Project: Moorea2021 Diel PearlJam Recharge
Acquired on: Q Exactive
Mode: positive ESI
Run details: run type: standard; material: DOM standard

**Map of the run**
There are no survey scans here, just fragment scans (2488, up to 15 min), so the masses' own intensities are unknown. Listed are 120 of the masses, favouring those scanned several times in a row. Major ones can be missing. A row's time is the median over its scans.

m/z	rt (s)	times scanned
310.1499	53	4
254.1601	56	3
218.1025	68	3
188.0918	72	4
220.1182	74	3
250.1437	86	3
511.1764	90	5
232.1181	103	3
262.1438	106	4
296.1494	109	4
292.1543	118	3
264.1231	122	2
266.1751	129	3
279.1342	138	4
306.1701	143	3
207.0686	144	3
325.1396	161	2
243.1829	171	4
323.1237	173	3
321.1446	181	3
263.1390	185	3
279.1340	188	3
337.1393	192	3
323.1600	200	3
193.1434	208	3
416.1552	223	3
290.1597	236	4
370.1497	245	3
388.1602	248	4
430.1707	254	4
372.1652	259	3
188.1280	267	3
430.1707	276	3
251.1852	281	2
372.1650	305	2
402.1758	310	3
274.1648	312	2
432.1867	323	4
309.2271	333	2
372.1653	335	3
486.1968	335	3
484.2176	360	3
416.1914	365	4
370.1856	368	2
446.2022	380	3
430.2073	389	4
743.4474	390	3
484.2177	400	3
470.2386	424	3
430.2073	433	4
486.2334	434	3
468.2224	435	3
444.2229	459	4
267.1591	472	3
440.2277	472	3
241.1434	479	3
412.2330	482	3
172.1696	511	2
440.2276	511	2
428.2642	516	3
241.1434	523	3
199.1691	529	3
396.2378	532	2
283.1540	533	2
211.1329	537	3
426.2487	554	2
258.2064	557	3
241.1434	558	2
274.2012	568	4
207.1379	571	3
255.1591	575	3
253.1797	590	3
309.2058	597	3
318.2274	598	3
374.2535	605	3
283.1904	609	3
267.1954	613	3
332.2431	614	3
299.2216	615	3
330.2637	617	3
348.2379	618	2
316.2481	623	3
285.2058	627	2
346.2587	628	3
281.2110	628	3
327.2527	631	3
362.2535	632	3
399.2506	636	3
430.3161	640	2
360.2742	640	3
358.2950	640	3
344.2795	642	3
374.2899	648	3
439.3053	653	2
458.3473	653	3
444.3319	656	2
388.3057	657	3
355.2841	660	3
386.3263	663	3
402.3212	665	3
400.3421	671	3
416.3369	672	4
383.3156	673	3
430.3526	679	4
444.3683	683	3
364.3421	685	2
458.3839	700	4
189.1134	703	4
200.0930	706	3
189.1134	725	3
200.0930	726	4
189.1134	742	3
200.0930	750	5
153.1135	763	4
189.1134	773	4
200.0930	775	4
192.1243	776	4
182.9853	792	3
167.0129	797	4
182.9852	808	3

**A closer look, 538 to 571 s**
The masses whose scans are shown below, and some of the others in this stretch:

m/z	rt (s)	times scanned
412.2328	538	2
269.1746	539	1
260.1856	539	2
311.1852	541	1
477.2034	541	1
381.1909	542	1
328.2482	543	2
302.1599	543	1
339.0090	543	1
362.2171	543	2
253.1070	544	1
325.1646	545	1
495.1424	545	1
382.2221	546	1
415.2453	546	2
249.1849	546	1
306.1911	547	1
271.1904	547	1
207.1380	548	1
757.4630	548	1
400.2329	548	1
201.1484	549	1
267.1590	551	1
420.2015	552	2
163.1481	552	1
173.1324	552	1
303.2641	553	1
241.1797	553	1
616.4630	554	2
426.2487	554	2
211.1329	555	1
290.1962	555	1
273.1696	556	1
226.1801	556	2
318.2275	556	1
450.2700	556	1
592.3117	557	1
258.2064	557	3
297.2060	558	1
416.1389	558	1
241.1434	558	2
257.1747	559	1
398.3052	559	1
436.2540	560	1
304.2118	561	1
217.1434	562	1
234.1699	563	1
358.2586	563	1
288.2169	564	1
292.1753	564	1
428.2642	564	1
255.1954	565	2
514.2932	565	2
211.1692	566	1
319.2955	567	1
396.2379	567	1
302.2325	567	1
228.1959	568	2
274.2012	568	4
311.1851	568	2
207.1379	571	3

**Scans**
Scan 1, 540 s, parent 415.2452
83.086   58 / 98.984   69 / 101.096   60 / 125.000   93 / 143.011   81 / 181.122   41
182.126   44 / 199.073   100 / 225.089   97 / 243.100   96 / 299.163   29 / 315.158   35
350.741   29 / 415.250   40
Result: Likely bis(2-butoxyethyl) 2-(3-hydroxybutoxy)ethyl phosphate, CCCCOCCOP(=O)(OCCOCCCC)OCCOCCC(C)O or a close isomer (C18H39O8P, [M+H]+).
Candidates for C18H39O8P [M+H]+, with the chance of each: bis(2-butoxyethyl) 2-(3-hydroxybutoxy)ethyl phosphate, CCCCOCCOP(=O)(OCCOCCCC)OCCOCCC(C)O, p=18%; bis(2-butoxyethyl) 2-(4-hydroxybutoxy)ethyl phosphate, CCCCOCCOP(=O)(OCCOCCCC)OCCOCCCCO, p=5%; not listed, p=77%
Peak formulas, by exact mass: 83.086 C6H11+; 98.984 H4O4P+; 101.096 C6H13O+; 125.000 C2H6O4P+; 143.011 C2H8O5P+; 181.122 C11H17O2+; 199.073 C6H16O5P+; 225.089 C8H18O5P+ (C10H22O3 lost); 243.100 C8H20O6P+ (C10H20O2 lost); 315.158 C12H28O7P+ (C6H12O lost); 415.250 C18H40O8P+ precursor

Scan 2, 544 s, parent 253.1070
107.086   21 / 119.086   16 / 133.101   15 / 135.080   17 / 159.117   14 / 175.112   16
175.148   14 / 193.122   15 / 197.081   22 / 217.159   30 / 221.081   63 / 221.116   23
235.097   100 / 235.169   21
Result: Ion C13H17O5+, likely [M+H]+ of C13H16O5; structure open.
Peak formulas, by exact mass: 107.086 C8H11+ (C5H6O5 lost); 119.086 C9H11+ (C4H6O5 lost); 133.101 C10H13+ (C3H4O5 lost); 135.080 C9H11O+ (C4H6O4 lost); 175.112 C12H15O+ (CH2O4 lost); 197.081 C10H13O4+ (C3H4O lost); 221.081 C12H13O4+ (CH4O lost); 235.097 C13H15O4+ (H2O lost)

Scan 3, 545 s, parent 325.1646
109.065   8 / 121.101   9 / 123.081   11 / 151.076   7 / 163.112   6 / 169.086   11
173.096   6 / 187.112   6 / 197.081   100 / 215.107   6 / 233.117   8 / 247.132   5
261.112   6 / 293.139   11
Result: Ion C17H25O6+, likely [M+H]+ of C17H24O6; structure open.
Peak formulas, by exact mass: 109.065 C7H9O+; 121.101 C9H13+; 123.081 C8H11O+; 151.076 C9H11O2+ (C8H14O4 lost); 163.112 C11H15O+ (C6H10O5 lost); 169.086 C9H13O3+ (C8H12O3 lost); 173.096 C12H13O+ (C5H12O5 lost); 187.112 C13H15O+ (C4H10O5 lost); 197.081 C10H13O4+ (C7H12O2 lost); 215.107 C14H15O2+; 233.117 C14H17O3+ (C3H8O3 lost); 247.132 C15H19O3+ (C2H6O3 lost); 261.112 C15H17O4+; 293.139 C16H21O5+ (CH4O lost)

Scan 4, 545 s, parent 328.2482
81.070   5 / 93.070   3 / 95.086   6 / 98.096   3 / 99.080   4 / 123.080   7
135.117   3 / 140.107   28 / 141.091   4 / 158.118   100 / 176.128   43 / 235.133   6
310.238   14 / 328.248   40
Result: [M+H]+ of C18H33NO4; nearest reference CC(C)CC1NC(=O)CCCCCCCC(C)OC(=O)CC1O, or a close isomer.
Peak formulas, by exact mass: 123.080 C8H11O+; 135.117 C10H15+ (C8H19NO4 lost); 140.107 C8H14NO+ (C10H20O3 lost); 158.118 C8H16NO2+ (C10H18O2 lost); 176.128 C8H18NO3+ (C10H16O lost); 310.238 C18H32NO3+ (H2O lost); 328.248 C18H34NO4+ precursor

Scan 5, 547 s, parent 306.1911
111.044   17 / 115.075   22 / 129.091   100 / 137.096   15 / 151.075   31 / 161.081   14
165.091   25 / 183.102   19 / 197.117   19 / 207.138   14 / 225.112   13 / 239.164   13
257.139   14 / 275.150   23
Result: [M+NH4]+ of C14H24O6; a weak lead is 6-O-(6-methoxy-6-oxohexyl) 1-O-methyl hexanedioate, COC(=O)CCCCCOC(=O)CCCCC(=O)OC or something close to it.
Candidates for C14H24O6 [M+NH4]+, with the chance of each: 6-O-(6-methoxy-6-oxohexyl) 1-O-methyl hexanedioate, COC(=O)CCCCCOC(=O)CCCCC(=O)OC, p=27%; not listed, p=73%
Peak formulas, by exact mass: 111.044 C6H7O2+; 115.075 C6H11O2+ (C8H17NO4 lost); 129.091 C7H13O2+ (C7H15NO4 lost); 137.096 C9H13O+; 151.075 C9H11O2+; 161.081 C7H13O4+ (C7H15NO2 lost); 165.091 C10H13O2+; 197.117 C11H17O3+; 207.138 C13H19O2+; 225.112 C12H17O4+; 257.139 C13H21O5+; 275.150 C13H23O6+ (CH5N lost)

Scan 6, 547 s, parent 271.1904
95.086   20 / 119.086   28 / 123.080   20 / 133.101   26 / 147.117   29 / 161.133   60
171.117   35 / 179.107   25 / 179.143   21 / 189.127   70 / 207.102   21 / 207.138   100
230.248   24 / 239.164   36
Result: Ion C15H27O4+, likely [M+H]+ of C15H26O4; structure open.
Peak formulas, by exact mass: 95.086 C7H11+ (C8H16O4 lost); 119.086 C9H11+; 123.080 C8H11O+ (C7H16O3 lost); 133.101 C10H13+; 147.117 C11H15+; 161.133 C12H17+; 171.117 C13H15+; 179.143 C12H19O+ (C3H8O3 lost); 189.127 C13H17O+; 207.138 C13H19O2+; 239.164 C14H23O3+ (CH4O lost)

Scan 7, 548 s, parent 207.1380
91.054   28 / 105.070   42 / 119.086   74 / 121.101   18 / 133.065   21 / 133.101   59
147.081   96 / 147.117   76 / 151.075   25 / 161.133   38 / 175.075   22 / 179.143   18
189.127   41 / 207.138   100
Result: Composition C13H19O2+; not identified further.
Peak formulas, by exact mass: 91.054 C7H7+ (C6H12O2 lost); 105.070 C8H9+ (C5H10O2 lost); 119.086 C9H11+ (C4H8O2 lost); 121.101 C9H13+ (C4H6O2 lost); 133.065 C9H9O+ (C4H10O lost); 133.101 C10H13+ (C3H6O2 lost); 147.081 C10H11O+ (C3H8O lost); 147.117 C11H15+ (C2H4O2 lost); 151.075 C9H11O2+ (C4H8 lost); 161.133 C12H17+ (CH2O2 lost); 179.143 C12H19O+ (CO lost); 189.127 C13H17O+ (H2O lost); 207.138 C13H19O2+ precursor

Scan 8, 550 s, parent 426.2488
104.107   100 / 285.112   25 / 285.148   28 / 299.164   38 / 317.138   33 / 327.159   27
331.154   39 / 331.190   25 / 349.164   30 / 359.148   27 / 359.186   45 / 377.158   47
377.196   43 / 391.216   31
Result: Composition C22H36NO7+; not identified further.
Peak formulas, by exact mass: 299.164 C19H23O3+; 327.159 C20H23O4+; 331.154 C19H23O5+; 331.190 C20H27O4+; 349.164 C19H25O6+; 359.186 C21H27O5+; 377.196 C21H29O6+

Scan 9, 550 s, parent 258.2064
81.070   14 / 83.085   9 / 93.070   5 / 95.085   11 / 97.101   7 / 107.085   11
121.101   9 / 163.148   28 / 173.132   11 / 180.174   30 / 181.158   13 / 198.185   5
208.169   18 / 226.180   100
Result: Composition C14H28NO3+; not identified further. Likely class: Fatty Acyls.
Peak formulas, by exact mass: 81.070 C6H9+ (C8H19NO3 lost); 83.085 C6H11+ (C8H17NO3 lost); 93.070 C7H9+; 95.085 C7H11+ (C7H17NO3 lost); 97.101 C7H13+ (C7H15NO3 lost); 107.085 C8H11+; 121.101 C9H13+; 163.148 C12H19+; 173.132 C13H17+; 180.174 C12H22N+ (C2H6O3 lost); 181.158 C12H21O+ (C2H7NO2 lost); 198.185 C12H24NO+ (C2H4O2 lost); 208.169 C13H22NO+; 226.180 C13H24NO2+ (CH4O lost)

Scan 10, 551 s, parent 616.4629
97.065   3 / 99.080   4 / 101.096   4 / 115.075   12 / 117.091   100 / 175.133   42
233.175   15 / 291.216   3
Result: PPG (10), CC(O)COC(C)COC(C)COC(C)COC(C)COC(C)COC(C)COC(C)COC(C)COC(C)CO or a close isomer (C30H62O11, [M+NH4]+). Likely class: Organooxygen compounds.
Candidates for C30H62O11 [M+NH4]+, with the chance of each: PPG (10), CC(O)COC(C)COC(C)COC(C)COC(C)COC(C)COC(C)COC(C)COC(C)COC(C)CO, p=48%; CC(O)COC(C)COC(C)COC(C)COC(C)COCC(C)OCC(C)OCC(C)OCC(C)OCC(C)O, p=10%; not listed, p=42%
Peak formulas, by exact mass: 99.080 C6H11O+; 115.075 C6H11O2+; 117.091 C6H13O2+; 175.133 C9H19O3+; 233.175 C12H25O4+

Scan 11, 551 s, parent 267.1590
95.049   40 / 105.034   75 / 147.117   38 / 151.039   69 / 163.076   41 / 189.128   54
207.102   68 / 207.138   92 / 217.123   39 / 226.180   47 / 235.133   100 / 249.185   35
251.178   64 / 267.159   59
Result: Composition C15H23O4+; not identified further.
Peak formulas, by exact mass: 95.049 C6H7O+ (C9H16O3 lost); 105.034 C7H5O+ (C8H18O3 lost); 147.117 C11H15+ (C4H8O4 lost); 151.039 C8H7O3+ (C7H16O lost); 163.076 C10H11O2+ (C5H12O2 lost); 189.128 C13H17O+ (C2H6O3 lost); 207.102 C12H15O3+ (C3H8O lost); 207.138 C13H19O2+ (C2H4O2 lost); 217.123 C14H17O2+; 235.133 C14H19O3+ (CH4O lost); 267.159 C15H23O4+ precursor

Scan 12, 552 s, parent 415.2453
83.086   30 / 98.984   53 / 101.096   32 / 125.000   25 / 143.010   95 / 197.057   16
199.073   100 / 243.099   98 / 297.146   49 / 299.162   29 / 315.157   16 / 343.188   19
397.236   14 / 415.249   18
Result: C18H39O8P, [M+H]+, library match (level 2). SMILES CCCCOCCOP(=O)(OCCOCCCC)OCCOCCC(C)O.
Peak formulas, by exact mass: 83.086 C6H11+; 98.984 H4O4P+; 101.096 C6H13O+ from *CCOCCCC; 125.000 C2H6O4P+; 143.010 C2H8O5P+; 197.057 C6H14O5P+; 199.073 C6H16O5P+; 243.099 C8H20O6P+ (C10H20O2 lost); 297.146 C12H26O6P+ (C6H14O2 lost); 299.162 C12H28O6P+ (C6H12O2 lost); 315.157 C12H28O7P+ from *OP(=O)(OCCOCCCC)OCCOCCC(C)O; 343.188 C14H32O7P+ (C4H8O lost); 397.236 C18H38O7P+ (H2O lost); 415.249 C18H40O8P+ precursor

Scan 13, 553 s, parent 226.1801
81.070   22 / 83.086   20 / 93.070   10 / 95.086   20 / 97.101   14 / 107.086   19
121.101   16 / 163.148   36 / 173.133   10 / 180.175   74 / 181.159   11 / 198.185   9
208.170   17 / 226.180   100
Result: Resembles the [M+H-H2O]+ spectrum of Brassylic acid (O=C(O)CCCCCCCCCCCC(=O)O, m/z 227.1642); the precursor differs by +HN -O. Ion formula C13H24NO2+. Suggests O replaced by NH (such as acid to amide). The formula is firmer than the structure.
Peak formulas, by exact mass: 81.070 C6H9+ (C7H15NO2 lost); 83.086 C6H11+ (C7H13NO2 lost); 93.070 C7H9+ (C6H15NO2 lost); 95.086 C7H11+ (C6H13NO2 lost); 97.101 C7H13+ (C6H11NO2 lost); 107.086 C8H11+ (C5H13NO2 lost); 121.101 C9H13+ (C4H11NO2 lost); 163.148 C12H19+ (CH5NO2 lost); 173.133 C13H17+ (2 H2O + NH3 lost); 180.175 C12H22N+ (CH2O2 lost); 181.159 C12H21O+ (CH3NO lost); 208.170 C13H22NO+ (H2O lost); 226.180 C13H24NO2+ precursor

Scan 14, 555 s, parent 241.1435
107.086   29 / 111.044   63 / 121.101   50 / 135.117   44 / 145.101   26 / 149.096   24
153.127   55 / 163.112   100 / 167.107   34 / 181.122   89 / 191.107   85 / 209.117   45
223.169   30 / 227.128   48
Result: Composition C13H21O4+; not identified further.
Peak formulas, by exact mass: 107.086 C8H11+ (C5H10O4 lost); 111.044 C6H7O2+ (C7H14O2 lost); 121.101 C9H13+ (C4H8O4 lost); 135.117 C10H15+ (C3H6O4 lost); 145.101 C11H13+; 149.096 C10H13O+ (C3H8O3 lost); 153.127 C10H17O+ (C3H4O3 lost); 163.112 C11H15O+ (C2H6O3 lost); 167.107 C10H15O2+ (C3H6O2 lost); 181.122 C11H17O2+ (C2H4O2 lost); 191.107 C12H15O2+; 209.117 C12H17O3+ (CH4O lost); 227.128 C12H19O4+ (CH2 lost)

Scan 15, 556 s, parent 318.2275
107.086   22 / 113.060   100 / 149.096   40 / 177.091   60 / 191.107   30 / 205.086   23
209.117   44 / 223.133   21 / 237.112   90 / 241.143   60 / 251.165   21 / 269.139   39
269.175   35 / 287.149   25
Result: Best ion formula, uncertain: C16H32NO5+.
Peak formulas, by exact mass: 107.086 C8H11+; 113.060 C6H9O2+; 149.096 C10H13O+; 223.133 C13H19O3+; 241.143 C13H21O4+; 251.165 C15H23O3+; 269.175 C15H25O4+

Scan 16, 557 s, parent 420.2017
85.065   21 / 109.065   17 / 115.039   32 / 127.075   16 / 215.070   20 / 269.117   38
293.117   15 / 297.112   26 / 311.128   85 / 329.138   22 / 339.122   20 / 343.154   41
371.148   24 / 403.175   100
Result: Composition C22H30NO7+; not identified further.
Peak formulas, by exact mass: 85.065 C5H9O+; 109.065 C7H9O+; 115.039 C5H7O3+; 127.075 C7H11O2+; 215.070 C13H11O3+; 269.117 C17H17O3+ (C5H13NO4 lost); 293.117 C19H17O3+; 311.128 C19H19O4+; 329.138 C19H21O5+ (C3H9NO2 lost); 339.122 C20H19O5+; 343.154 C20H23O5+ (C2H7NO2 lost); 371.148 C21H23O6+; 403.175 C22H27O7+ (NH3 lost)

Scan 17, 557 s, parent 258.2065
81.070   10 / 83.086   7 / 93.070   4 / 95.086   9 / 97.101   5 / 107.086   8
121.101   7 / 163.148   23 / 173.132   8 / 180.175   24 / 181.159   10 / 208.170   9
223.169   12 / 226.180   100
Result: Composition C14H28NO3+; not identified further. Likely class: Fatty Acyls.
Peak formulas, by exact mass: 81.070 C6H9+ (C8H19NO3 lost); 83.086 C6H11+ (C8H17NO3 lost); 93.070 C7H9+; 95.086 C7H11+ (C7H17NO3 lost); 97.101 C7H13+ (C7H15NO3 lost); 107.086 C8H11+; 121.101 C9H13+; 163.148 C12H19+; 173.132 C13H17+; 180.175 C12H22N+ (C2H6O3 lost); 181.159 C12H21O+ (C2H7NO2 lost); 208.170 C13H22NO+; 223.169 C14H23O2+ (H2O + NH3 lost); 226.180 C13H24NO2+ (CH4O lost)

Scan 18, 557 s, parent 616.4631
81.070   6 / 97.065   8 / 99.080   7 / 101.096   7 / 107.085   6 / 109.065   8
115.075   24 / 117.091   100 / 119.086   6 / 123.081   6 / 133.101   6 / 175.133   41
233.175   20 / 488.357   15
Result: Likely PPG (10), CC(O)COC(C)COC(C)COC(C)COC(C)COC(C)COC(C)COC(C)COC(C)COC(C)CO or a close isomer (C30H62O11, [M+NH4]+).
Candidates for C30H62O11 [M+NH4]+, with the chance of each: PPG (10), CC(O)COC(C)COC(C)COC(C)COC(C)COC(C)COC(C)COC(C)COC(C)COC(C)CO, p=37%; not listed, p=63%
Peak formulas, by exact mass: 81.070 C6H9+; 97.065 C6H9O+; 99.080 C6H11O+; 101.096 C6H13O+; 107.085 C8H11+; 109.065 C7H9O+; 115.075 C6H11O2+; 117.091 C6H13O2+; 119.086 C9H11+; 123.081 C8H11O+; 133.101 C10H13+; 175.133 C9H19O3+; 233.175 C12H25O4+

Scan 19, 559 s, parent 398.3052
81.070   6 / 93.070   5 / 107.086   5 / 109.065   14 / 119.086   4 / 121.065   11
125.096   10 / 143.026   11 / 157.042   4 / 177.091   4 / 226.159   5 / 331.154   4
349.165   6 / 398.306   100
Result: Low-mass fragments fit 125.096 C8H13O+, 121.065 C8H9O+, 119.086 C9H11+, 109.065 C7H9O+, 107.086 C8H11+, 93.070 C7H9+, 81.070 C6H9+. Formula: undetermined. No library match.

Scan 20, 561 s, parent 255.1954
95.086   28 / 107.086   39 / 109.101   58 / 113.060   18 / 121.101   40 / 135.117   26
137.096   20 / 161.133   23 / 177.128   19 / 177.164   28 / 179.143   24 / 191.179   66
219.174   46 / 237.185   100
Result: Composition C15H27O3+; not identified further.
Peak formulas, by exact mass: 95.086 C7H11+ (C8H16O3 lost); 107.086 C8H11+ (C7H16O3 lost); 109.101 C8H13+ (C7H14O3 lost); 113.060 C6H9O2+ (C9H18O lost); 121.101 C9H13+ (C6H14O3 lost); 135.117 C10H15+ (C5H12O3 lost); 137.096 C9H13O+ (C6H14O2 lost); 161.133 C12H17+; 177.128 C12H17O+; 177.164 C13H21+ (C2H6O3 lost); 179.143 C12H19O+ (C3H8O2 lost); 191.179 C14H23+ (CH2O2 + H2O lost); 219.174 C15H23O+ (2 H2O lost); 237.185 C15H25O2+ (H2O lost)

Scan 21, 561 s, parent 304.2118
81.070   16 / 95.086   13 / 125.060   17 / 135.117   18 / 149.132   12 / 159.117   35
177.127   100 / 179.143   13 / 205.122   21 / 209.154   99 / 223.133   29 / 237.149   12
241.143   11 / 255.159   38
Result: Composition C15H30NO5+; not identified further.
Peak formulas, by exact mass: 81.070 C6H9+; 95.086 C7H11+; 125.060 C7H9O2+; 135.117 C10H15+; 149.132 C11H17+; 159.117 C12H15+; 177.127 C12H17O+; 179.143 C12H19O+; 205.122 C13H17O2+; 209.154 C13H21O2+; 223.133 C13H19O3+; 237.149 C14H21O3+; 241.143 C13H21O4+; 255.159 C14H23O4+

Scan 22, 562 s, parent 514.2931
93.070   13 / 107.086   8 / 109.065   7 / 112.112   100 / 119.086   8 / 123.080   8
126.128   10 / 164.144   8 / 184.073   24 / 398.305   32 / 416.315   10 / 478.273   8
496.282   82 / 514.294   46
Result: Probably LPC 18:5, C26H44NO7P, as [M+H]+. This scan alone may not settle the call.
Peak formulas, by exact mass: 93.070 C7H9+; 107.086 C8H11+; 109.065 C7H9O+; 112.112 C7H14N+; 119.086 C9H11+; 123.080 C8H11O+; 126.128 C8H16N+; 164.144 C11H18N+; 184.073 C5H15NO4P+; 416.315 C26H42NO3+ (H3PO4 lost); 496.282 C26H43NO6P+ (H2O lost); 514.294 C26H45NO7P+ precursor

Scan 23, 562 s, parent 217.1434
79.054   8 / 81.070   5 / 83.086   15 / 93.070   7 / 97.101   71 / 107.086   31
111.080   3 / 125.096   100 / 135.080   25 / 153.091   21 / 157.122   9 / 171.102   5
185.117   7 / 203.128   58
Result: [M+H]+ of C11H20O4, probably Dimethyl azelate, COC(=O)CCCCCCCC(=O)OC. Likely class: Fatty Acyls.
Candidates for C11H20O4 [M+H]+, with the chance of each: Dimethyl azelate, COC(=O)CCCCCCCC(=O)OC, p=71%; 10-Methoxy-10-oxodecanoic acid, COC(=O)CCCCCCCCC(=O)O, p=4%; not listed, p=25%
Peak formulas, by exact mass: 79.054 C6H7+; 81.070 C6H9+ (C5H12O4 lost); 83.086 C6H11+ (C5H10O4 lost); 93.070 C7H9+; 97.101 C7H13+ (C4H8O4 lost); 107.086 C8H11+; 125.096 C8H13O+ (C3H8O3 lost); 135.080 C9H11O+; 153.091 C9H13O2+; 157.122 C9H17O2+ from *CCCCCCCC(=O)OC; 171.102 C9H15O3+ (C2H6O lost); 185.117 C10H17O3+ (CH4O lost); 203.128 C10H19O4+ (CH2 lost)

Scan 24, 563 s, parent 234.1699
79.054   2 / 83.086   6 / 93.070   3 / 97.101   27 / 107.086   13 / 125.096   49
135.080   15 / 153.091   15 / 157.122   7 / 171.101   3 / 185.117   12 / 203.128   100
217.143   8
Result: Appears at about the same time as scan 23, and together they fit one molecule, C11H20O4, as [M+H]+ there and [M+NH4]+ here. Tentatively Dimethyl azelate, COC(=O)CCCCCCCC(=O)OC (C11H20O4, [M+NH4]+).
Candidates for C11H20O4 [M+NH4]+, with the chance of each: Dimethyl azelate, COC(=O)CCCCCCCC(=O)OC, p=52%; 10-Methoxy-10-oxodecanoic acid, COC(=O)CCCCCCCCC(=O)O, p=6%; not listed, p=42%
Peak formulas, by exact mass: 83.086 C6H11+ (C5H13NO4 lost); 97.101 C7H13+ (C4H11NO4 lost); 107.086 C8H11+; 125.096 C8H13O+; 135.080 C9H11O+; 153.091 C9H13O2+; 157.122 C9H17O2+ (C2H7NO2 lost); 185.117 C10H17O3+; 203.128 C10H19O4+ (CH5N lost); 217.143 C11H21O4+ (NH3 lost)

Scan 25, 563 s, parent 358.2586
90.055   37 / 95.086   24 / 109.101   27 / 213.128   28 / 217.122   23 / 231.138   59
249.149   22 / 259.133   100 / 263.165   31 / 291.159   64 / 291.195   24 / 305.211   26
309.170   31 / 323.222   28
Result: Best ion formula, uncertain: C19H36NO5+.
Peak formulas, by exact mass: 90.055 C3H8NO2+; 95.086 C7H11+; 109.101 C8H13+; 263.165 C16H23O3+; 291.195 C18H27O3+; 305.211 C19H29O3+ (2 H2O + NH3 lost); 323.222 C19H31O4+ (H2O + NH3 lost)

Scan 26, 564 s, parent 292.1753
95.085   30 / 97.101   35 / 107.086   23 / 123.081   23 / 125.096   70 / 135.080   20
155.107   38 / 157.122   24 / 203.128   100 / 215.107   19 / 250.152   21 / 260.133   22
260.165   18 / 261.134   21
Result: Ion C13H26NO6+, likely [M+NH4]+ of C13H22O6; structure open.
Peak formulas, by exact mass: 95.085 C7H11+ (C6H15NO6 lost); 97.101 C7H13+ (C6H13NO6 lost); 107.086 C8H11+; 123.081 C8H11O+; 125.096 C8H13O+ (C5H13NO5 lost); 135.080 C9H11O+; 155.107 C9H15O2+ (C4H11NO4 lost); 157.122 C9H17O2+ (C4H9NO4 lost); 203.128 C10H19O4+ (C3H7NO2 lost); 261.134 C12H21O6+ (CH5N lost)

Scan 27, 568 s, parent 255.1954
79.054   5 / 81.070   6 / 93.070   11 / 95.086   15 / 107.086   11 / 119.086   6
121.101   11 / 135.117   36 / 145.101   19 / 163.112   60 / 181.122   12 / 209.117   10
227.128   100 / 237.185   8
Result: Composition C15H27O3+; not identified further. Much of the strong signal is not assigned to this ion.

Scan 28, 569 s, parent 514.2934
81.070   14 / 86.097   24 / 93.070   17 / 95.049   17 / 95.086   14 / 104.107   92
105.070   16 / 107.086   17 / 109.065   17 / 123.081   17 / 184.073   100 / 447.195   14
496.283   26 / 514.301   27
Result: LPC 18:5, C26H44NO7P, [M+H]+; lysophosphatidylcholine by its class-specific fragments. Double-bond position and branching are not determined.
Peak formulas, by exact mass: 81.070 C6H9+; 86.097 C5H12N+; 93.070 C7H9+; 95.049 C6H7O+; 95.086 C7H11+; 104.107 C5H14NO+; 105.070 C8H9+; 107.086 C8H11+; 109.065 C7H9O+; 123.081 C8H11O+; 184.073 C5H15NO4P+; 496.283 C26H43NO6P+ (H2O lost)

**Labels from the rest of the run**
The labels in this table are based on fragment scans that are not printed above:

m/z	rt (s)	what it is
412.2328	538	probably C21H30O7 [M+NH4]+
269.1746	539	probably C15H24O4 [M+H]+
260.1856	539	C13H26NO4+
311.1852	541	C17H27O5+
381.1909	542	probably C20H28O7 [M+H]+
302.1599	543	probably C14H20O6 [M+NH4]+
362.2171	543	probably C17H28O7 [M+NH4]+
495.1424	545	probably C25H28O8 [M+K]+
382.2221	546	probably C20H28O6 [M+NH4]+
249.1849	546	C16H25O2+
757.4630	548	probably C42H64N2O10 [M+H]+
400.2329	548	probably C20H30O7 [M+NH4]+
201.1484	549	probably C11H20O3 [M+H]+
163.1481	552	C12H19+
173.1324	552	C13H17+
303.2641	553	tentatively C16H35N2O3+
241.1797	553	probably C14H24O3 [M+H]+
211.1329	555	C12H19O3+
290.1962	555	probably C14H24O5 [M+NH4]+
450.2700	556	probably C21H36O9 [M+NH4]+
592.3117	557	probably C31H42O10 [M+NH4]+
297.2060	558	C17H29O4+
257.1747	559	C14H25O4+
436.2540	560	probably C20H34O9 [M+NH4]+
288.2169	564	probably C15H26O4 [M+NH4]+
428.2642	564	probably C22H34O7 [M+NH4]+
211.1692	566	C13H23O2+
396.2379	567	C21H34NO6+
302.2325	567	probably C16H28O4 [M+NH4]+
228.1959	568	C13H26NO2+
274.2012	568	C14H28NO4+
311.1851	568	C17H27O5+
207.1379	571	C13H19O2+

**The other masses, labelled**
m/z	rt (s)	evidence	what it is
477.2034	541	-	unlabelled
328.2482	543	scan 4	tentatively CC(C)CC1NC(=O)CCCCCCCC(C)OC(=O)CC1O or an isomer, C18H33NO4 [M+H]+
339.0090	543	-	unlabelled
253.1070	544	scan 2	probably C13H16O5 [M+H]+
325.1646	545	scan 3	probably C17H24O6 [M+H]+
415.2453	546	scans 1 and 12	likely bis(2-butoxyethyl) 2-(3-hydroxybutoxy)ethyl phosphate or an isomer, C18H39O8P [M+H]+, usually a lab contaminant
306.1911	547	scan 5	tentatively 6-O-(6-methoxy-6-oxohexyl) 1-O-methyl hexanedioate or an isomer, C14H24O6 [M+NH4]+, usually a lab contaminant
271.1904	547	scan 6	probably C15H26O4 [M+H]+
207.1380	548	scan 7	C13H19O2+
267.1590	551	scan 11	C15H23O4+
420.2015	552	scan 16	C22H30NO7+
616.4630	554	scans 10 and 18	PPG (10) or an isomer, C30H62O11 [M+NH4]+, usually a lab contaminant
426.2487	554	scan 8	C22H36NO7+
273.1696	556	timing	probably [M+H]+ of the molecule that gives 290.1962 (C14H24O5)
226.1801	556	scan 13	C13H24NO2+
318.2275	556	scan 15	tentatively C16H32NO5+
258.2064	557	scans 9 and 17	C14H28NO3+
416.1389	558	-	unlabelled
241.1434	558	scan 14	C13H21O4+
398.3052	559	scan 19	unlabelled
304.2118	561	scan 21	C15H30NO5+
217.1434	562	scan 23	likely Dimethyl azelate, C11H20O4 [M+H]+
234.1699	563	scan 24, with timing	probably [M+NH4]+ of the molecule that gives 217.1434 (likely Dimethyl azelate)
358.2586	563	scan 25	tentatively C19H36NO5+
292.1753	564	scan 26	probably C13H22O6 [M+NH4]+
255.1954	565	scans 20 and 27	C15H27O3+
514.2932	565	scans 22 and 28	likely LPC 18:5, C26H44NO7P [M+H]+
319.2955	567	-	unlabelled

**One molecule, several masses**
- At 555 s, 2 masses probably come from one molecule, C14H24O5: 290.1962 [M+NH4]+ and 273.1696 [M+H]+.
- At 562 s, 2 masses probably come from one molecule, likely Dimethyl azelate (C11H20O4): 217.1434 [M+H]+ and 234.1699 [M+NH4]+.